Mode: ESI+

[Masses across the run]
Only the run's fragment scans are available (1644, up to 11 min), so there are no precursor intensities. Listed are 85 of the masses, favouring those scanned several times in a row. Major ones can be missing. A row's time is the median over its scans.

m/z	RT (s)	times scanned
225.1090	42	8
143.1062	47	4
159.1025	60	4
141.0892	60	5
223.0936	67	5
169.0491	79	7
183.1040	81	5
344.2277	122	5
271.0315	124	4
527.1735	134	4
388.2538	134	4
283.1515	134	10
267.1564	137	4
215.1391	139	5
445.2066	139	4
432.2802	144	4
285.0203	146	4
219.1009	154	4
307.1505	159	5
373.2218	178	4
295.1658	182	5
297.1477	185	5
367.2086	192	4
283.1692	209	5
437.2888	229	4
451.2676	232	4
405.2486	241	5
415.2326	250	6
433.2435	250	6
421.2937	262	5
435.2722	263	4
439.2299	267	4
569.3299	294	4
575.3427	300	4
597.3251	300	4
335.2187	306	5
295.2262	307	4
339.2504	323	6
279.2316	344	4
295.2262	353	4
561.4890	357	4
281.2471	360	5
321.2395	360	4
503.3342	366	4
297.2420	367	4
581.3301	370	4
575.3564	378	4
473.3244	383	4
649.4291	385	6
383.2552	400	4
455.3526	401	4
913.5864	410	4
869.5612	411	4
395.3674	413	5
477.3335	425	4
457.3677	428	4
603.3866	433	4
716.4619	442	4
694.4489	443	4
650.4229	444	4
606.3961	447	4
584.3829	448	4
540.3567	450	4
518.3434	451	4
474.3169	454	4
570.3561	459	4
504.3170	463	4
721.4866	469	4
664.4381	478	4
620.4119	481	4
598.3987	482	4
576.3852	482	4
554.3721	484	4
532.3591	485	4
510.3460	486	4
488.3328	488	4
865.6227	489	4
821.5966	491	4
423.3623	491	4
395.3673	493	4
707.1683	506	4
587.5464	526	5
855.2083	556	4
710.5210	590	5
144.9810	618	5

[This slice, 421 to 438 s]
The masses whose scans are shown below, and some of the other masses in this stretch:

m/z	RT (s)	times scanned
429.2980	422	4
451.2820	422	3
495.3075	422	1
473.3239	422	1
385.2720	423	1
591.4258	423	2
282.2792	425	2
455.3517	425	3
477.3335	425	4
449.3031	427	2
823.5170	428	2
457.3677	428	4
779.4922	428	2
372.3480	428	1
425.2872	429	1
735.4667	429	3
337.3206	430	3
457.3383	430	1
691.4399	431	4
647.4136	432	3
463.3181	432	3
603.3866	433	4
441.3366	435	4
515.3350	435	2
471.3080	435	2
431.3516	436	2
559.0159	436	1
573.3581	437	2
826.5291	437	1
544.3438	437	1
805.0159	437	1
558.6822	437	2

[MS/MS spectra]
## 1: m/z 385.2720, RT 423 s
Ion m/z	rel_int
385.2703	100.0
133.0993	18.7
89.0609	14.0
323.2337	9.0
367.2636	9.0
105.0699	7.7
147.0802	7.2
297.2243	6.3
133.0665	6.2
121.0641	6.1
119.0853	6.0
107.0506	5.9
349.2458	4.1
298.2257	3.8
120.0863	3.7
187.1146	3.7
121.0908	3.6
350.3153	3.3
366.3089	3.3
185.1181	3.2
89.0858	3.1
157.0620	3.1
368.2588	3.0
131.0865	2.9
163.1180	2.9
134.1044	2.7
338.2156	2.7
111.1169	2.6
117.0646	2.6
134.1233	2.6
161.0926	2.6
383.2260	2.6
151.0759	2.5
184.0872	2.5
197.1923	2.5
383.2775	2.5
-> Small ions: 119.0853 C9H11+, 111.1169 C8H15+, 105.0699 C8H9+. Formula: undetermined. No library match.

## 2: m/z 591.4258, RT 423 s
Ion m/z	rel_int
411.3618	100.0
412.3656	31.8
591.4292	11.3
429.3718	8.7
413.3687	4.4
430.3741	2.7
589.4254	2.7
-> C35H59O7+; most likely C35H58O7 as [M+H]+. No structure assigned. Estimated probability 0.95.
Annotated peaks: 429.3718 C29H49O2+; 411.3618 C29H47O+
Possible structures for C35H58O7 [M+H]+ (probability): CCC(CCC(C)C1CCC2C3C(=O)C=C4CC(OC5OC(CO)C(O)C(O)C5O)CCC4(C)C3CCC12C)C(C)C: 0.47; other: 0.53

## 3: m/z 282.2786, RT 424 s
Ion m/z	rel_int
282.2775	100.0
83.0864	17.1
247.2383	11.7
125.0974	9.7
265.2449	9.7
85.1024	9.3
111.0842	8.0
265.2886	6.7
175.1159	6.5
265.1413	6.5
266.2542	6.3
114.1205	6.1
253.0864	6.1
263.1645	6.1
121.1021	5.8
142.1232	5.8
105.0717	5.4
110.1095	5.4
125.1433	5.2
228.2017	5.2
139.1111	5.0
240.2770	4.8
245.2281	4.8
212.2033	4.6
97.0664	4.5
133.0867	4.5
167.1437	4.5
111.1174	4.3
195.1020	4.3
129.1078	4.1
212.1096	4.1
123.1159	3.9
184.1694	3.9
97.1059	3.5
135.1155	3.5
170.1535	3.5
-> The ion is C18H36NO+.

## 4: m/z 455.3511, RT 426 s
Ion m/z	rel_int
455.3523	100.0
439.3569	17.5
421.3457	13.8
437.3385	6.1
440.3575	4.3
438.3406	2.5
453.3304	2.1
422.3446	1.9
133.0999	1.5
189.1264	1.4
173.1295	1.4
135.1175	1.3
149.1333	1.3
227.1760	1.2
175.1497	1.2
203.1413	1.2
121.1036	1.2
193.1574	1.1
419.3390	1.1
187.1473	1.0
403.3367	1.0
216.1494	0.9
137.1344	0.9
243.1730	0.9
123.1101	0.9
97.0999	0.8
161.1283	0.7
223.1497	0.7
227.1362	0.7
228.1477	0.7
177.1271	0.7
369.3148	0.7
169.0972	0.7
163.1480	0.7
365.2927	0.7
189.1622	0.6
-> The ion is C30H47O3+. A better scan would help confirm this.

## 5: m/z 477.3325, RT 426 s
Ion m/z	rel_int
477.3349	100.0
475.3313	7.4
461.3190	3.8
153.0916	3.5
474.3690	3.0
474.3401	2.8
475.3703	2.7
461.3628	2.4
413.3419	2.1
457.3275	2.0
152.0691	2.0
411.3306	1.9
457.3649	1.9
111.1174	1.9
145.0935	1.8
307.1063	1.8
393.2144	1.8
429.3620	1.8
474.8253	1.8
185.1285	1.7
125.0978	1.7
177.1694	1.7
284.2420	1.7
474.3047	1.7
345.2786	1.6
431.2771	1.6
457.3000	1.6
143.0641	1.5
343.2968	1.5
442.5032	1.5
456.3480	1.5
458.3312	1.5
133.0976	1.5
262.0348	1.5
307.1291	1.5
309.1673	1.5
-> Ion formula probably C30H46NaO3+. A better scan would help confirm this.

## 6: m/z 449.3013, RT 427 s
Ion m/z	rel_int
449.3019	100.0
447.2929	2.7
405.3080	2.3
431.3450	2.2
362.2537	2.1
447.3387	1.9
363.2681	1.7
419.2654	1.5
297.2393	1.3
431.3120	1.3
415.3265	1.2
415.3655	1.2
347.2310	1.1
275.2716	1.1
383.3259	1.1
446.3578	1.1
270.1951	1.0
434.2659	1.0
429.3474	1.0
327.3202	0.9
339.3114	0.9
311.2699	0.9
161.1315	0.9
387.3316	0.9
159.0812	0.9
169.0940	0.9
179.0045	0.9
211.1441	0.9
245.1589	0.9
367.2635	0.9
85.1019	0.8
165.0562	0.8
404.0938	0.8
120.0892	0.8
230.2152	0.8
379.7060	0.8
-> Ion formula probably C28H42NaO3+. This ion alone may not settle the call.

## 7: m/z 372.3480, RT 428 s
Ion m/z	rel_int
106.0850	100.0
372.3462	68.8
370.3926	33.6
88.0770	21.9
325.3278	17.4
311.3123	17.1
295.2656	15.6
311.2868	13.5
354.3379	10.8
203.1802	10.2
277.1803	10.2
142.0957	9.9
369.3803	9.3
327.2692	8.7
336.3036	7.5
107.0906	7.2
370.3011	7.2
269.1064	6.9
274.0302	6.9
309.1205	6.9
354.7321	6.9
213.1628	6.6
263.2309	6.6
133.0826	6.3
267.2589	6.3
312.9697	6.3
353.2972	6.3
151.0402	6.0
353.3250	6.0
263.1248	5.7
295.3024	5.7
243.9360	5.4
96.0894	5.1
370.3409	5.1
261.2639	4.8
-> Ion formula probably C22H46NO3+.

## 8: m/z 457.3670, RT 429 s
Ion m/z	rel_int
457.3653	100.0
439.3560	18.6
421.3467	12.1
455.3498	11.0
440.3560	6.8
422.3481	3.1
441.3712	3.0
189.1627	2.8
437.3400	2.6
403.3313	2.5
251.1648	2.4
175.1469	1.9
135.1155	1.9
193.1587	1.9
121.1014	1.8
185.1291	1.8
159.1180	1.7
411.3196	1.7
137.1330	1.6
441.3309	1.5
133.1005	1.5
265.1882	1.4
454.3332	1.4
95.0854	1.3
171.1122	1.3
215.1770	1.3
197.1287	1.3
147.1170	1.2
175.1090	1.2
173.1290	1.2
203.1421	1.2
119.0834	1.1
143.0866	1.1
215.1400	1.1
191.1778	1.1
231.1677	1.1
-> The ion is C30H49O3+. A better scan would help confirm this. Estimated probability 0.97.
Annotated peaks: 457.3653 C30H49O3+ (precursor); 439.3560 C30H47O2+ loss of H2O; 421.3467 C30H45O+ loss of 2 H2O; 251.1648 C15H23O3+; 203.1421 C14H19O+; 193.1587 C13H21O+; 189.1627 C14H21+; 175.1469 C13H19+; 147.1170 C11H15+; 137.1330 C10H17+; 133.1005 C10H13+; 121.1014 C9H13+; 95.0854 C7H11+

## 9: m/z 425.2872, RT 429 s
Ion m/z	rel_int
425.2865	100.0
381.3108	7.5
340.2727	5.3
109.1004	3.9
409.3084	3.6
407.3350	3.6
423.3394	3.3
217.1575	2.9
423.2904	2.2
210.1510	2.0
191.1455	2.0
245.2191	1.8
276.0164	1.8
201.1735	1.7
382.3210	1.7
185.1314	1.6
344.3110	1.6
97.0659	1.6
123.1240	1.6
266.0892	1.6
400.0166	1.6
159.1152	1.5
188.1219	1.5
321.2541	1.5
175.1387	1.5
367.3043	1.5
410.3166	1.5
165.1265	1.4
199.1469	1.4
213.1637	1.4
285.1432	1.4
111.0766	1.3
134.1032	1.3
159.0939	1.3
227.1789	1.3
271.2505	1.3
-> Ion formula probably C22H42NaO6+.

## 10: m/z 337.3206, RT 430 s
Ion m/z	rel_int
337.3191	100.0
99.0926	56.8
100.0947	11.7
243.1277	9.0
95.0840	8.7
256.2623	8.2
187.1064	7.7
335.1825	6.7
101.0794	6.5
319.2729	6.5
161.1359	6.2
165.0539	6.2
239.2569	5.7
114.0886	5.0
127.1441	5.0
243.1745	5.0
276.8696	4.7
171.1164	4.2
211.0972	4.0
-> Ion formula probably C21H41N2O+. A better scan would help confirm this.

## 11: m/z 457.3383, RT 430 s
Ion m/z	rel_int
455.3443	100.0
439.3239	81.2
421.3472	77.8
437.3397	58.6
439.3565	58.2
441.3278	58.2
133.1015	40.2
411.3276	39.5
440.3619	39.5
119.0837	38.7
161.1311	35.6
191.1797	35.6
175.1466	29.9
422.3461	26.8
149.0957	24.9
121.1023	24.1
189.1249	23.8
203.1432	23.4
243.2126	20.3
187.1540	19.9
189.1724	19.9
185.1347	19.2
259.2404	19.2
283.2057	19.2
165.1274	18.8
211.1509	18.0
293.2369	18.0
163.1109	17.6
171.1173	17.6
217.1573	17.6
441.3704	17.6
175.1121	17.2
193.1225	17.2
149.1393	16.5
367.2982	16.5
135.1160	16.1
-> Small ions: 171.1173 C13H15+, 165.1274 C11H17O+, 149.1393 C5H17N4O+, 149.0957 C10H13O+, 135.1160 C10H15+, 133.1015 C10H13+. Formula: undetermined. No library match.

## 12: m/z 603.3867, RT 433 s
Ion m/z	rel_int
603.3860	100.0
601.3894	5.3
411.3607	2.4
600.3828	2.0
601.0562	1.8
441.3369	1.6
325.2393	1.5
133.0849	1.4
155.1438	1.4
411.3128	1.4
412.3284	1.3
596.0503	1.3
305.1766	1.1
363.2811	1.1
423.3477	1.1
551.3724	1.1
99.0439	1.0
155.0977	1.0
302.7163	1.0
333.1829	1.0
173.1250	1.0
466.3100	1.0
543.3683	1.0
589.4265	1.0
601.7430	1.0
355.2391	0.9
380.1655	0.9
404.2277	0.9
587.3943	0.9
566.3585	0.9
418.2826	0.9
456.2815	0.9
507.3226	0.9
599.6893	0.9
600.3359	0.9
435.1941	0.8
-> Ion formula probably C30H60KO9+. This ion alone may not settle the call.

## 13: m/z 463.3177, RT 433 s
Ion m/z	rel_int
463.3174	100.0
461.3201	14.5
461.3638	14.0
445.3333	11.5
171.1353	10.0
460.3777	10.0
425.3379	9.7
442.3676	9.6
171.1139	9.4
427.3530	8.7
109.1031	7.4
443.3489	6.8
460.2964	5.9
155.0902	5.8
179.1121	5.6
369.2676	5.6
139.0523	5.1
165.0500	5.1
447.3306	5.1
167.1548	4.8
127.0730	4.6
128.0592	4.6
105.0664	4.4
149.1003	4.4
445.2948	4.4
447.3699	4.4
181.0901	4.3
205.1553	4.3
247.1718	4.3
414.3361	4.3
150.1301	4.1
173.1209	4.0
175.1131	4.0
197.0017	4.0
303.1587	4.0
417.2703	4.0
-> Ion formula probably C29H44NaO3+. This ion alone may not settle the call.

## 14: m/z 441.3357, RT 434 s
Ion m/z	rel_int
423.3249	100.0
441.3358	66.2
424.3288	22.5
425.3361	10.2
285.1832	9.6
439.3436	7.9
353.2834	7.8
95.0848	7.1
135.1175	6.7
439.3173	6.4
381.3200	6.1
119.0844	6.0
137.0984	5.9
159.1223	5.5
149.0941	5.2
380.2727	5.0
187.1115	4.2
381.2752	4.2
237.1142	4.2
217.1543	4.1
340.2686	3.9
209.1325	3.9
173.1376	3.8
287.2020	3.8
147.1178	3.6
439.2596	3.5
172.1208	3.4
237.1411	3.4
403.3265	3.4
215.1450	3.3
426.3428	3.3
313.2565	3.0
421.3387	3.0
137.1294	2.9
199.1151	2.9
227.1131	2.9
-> C29H45O3+; most likely C29H44O3 as [M+H]+. No structure assigned. Estimated probability 0.81.
Annotated peaks: 441.3358 C29H45O3+ (precursor); 423.3249 C29H43O2+ loss of H2O; 353.2834 C25H37O+ loss of C4H8O2; 285.1832 C19H25O2+; 187.1115 C13H15O+; 135.1175 C10H15+; 119.0844 C9H11+; 95.0848 C7H11+

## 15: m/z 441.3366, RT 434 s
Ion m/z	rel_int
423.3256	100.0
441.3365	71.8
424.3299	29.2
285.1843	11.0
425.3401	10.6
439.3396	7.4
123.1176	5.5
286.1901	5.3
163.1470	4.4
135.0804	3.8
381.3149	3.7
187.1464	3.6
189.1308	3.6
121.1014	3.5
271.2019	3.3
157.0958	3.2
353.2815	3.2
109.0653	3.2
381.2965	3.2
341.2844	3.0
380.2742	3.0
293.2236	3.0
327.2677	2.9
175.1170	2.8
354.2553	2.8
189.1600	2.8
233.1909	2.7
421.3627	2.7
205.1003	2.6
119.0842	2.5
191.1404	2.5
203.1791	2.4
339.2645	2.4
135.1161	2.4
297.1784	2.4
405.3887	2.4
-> C29H45O3+; most likely C29H44O3 as [M+H]+. No structure assigned. Estimated probability 0.81.
Annotated peaks: 441.3365 C29H45O3+ (precursor); 423.3256 C29H43O2+ loss of H2O; 285.1843 C19H25O2+; 163.1470 C12H19+; 123.1176 C9H15+

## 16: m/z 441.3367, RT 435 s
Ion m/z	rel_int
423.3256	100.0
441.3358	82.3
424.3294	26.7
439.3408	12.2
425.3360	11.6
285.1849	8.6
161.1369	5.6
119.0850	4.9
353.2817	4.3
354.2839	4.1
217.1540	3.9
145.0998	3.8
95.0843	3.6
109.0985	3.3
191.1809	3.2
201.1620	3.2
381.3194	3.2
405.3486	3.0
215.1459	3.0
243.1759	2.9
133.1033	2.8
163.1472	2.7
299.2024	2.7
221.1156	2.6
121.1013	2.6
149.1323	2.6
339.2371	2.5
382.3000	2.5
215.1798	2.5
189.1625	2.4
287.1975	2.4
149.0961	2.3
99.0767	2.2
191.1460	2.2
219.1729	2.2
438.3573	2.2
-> C29H45O3+; most likely C29H44O3 as [M+H]+. No structure assigned. A better scan would help confirm this. Estimated probability 0.74.
Annotated peaks: 441.3358 C29H45O3+ (precursor); 423.3256 C29H43O2+ loss of H2O; 353.2817 C25H37O+ loss of C4H8O2; 285.1849 C19H25O2+; 119.0850 C9H11+

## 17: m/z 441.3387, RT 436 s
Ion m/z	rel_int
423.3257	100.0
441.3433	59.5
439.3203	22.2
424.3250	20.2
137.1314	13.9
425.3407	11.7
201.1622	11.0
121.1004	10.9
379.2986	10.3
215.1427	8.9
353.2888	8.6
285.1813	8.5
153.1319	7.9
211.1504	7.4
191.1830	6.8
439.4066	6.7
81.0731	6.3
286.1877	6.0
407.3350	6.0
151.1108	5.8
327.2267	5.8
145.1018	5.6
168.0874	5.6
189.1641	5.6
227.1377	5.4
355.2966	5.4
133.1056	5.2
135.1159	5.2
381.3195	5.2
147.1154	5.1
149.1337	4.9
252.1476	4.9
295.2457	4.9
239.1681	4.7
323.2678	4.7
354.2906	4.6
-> Small ions: 135.1159 C10H15+, 121.1004 C9H13+. Formula: undetermined. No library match.

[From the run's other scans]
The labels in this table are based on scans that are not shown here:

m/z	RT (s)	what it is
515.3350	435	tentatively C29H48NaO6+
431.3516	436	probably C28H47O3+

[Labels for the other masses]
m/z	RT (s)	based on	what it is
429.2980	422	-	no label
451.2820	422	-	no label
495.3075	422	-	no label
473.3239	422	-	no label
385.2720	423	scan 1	no label
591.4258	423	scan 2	probably C35H58O7 [M+H]+
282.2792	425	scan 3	probably C18H36NO+
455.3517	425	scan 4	probably C30H47O3+
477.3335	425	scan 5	tentatively C30H46NaO3+
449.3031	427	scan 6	tentatively C28H42NaO3+
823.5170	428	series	likely an ethoxylated polymer, one of a series with steps of C2H4O
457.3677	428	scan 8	probably C30H49O3+
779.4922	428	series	likely an ethoxylated polymer, one of a series with steps of C2H4O
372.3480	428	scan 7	tentatively C22H46NO3+
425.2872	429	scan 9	tentatively C22H42NaO6+
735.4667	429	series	likely an ethoxylated polymer, one of a series with steps of C2H4O
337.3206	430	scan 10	tentatively C21H41N2O+
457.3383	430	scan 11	no label
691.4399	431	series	likely an ethoxylated polymer, one of a series with steps of C2H4O
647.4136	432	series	likely an ethoxylated polymer, one of a series with steps of C2H4O
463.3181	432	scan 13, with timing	probably [M+Na]+ of the molecule that gives 441.3366 (C29H44O3)
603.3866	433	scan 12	tentatively C30H60KO9+, in a PEG-type series, so probably a contaminant
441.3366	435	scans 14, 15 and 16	probably C29H44O3 [M+H]+
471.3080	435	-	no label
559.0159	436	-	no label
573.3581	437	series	likely an ethoxylated polymer, one of a series with steps of C2H4O
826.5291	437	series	likely an ethoxylated polymer, one of a series with steps of C2H4O
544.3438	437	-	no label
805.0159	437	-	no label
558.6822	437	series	likely an ethoxylated polymer, one of a series with steps of C2H4O

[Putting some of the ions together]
- At 435 s, 2 masses probably come from one molecule, C29H44O3: 441.3366 [M+H]+ and 463.3181 [M+Na]+.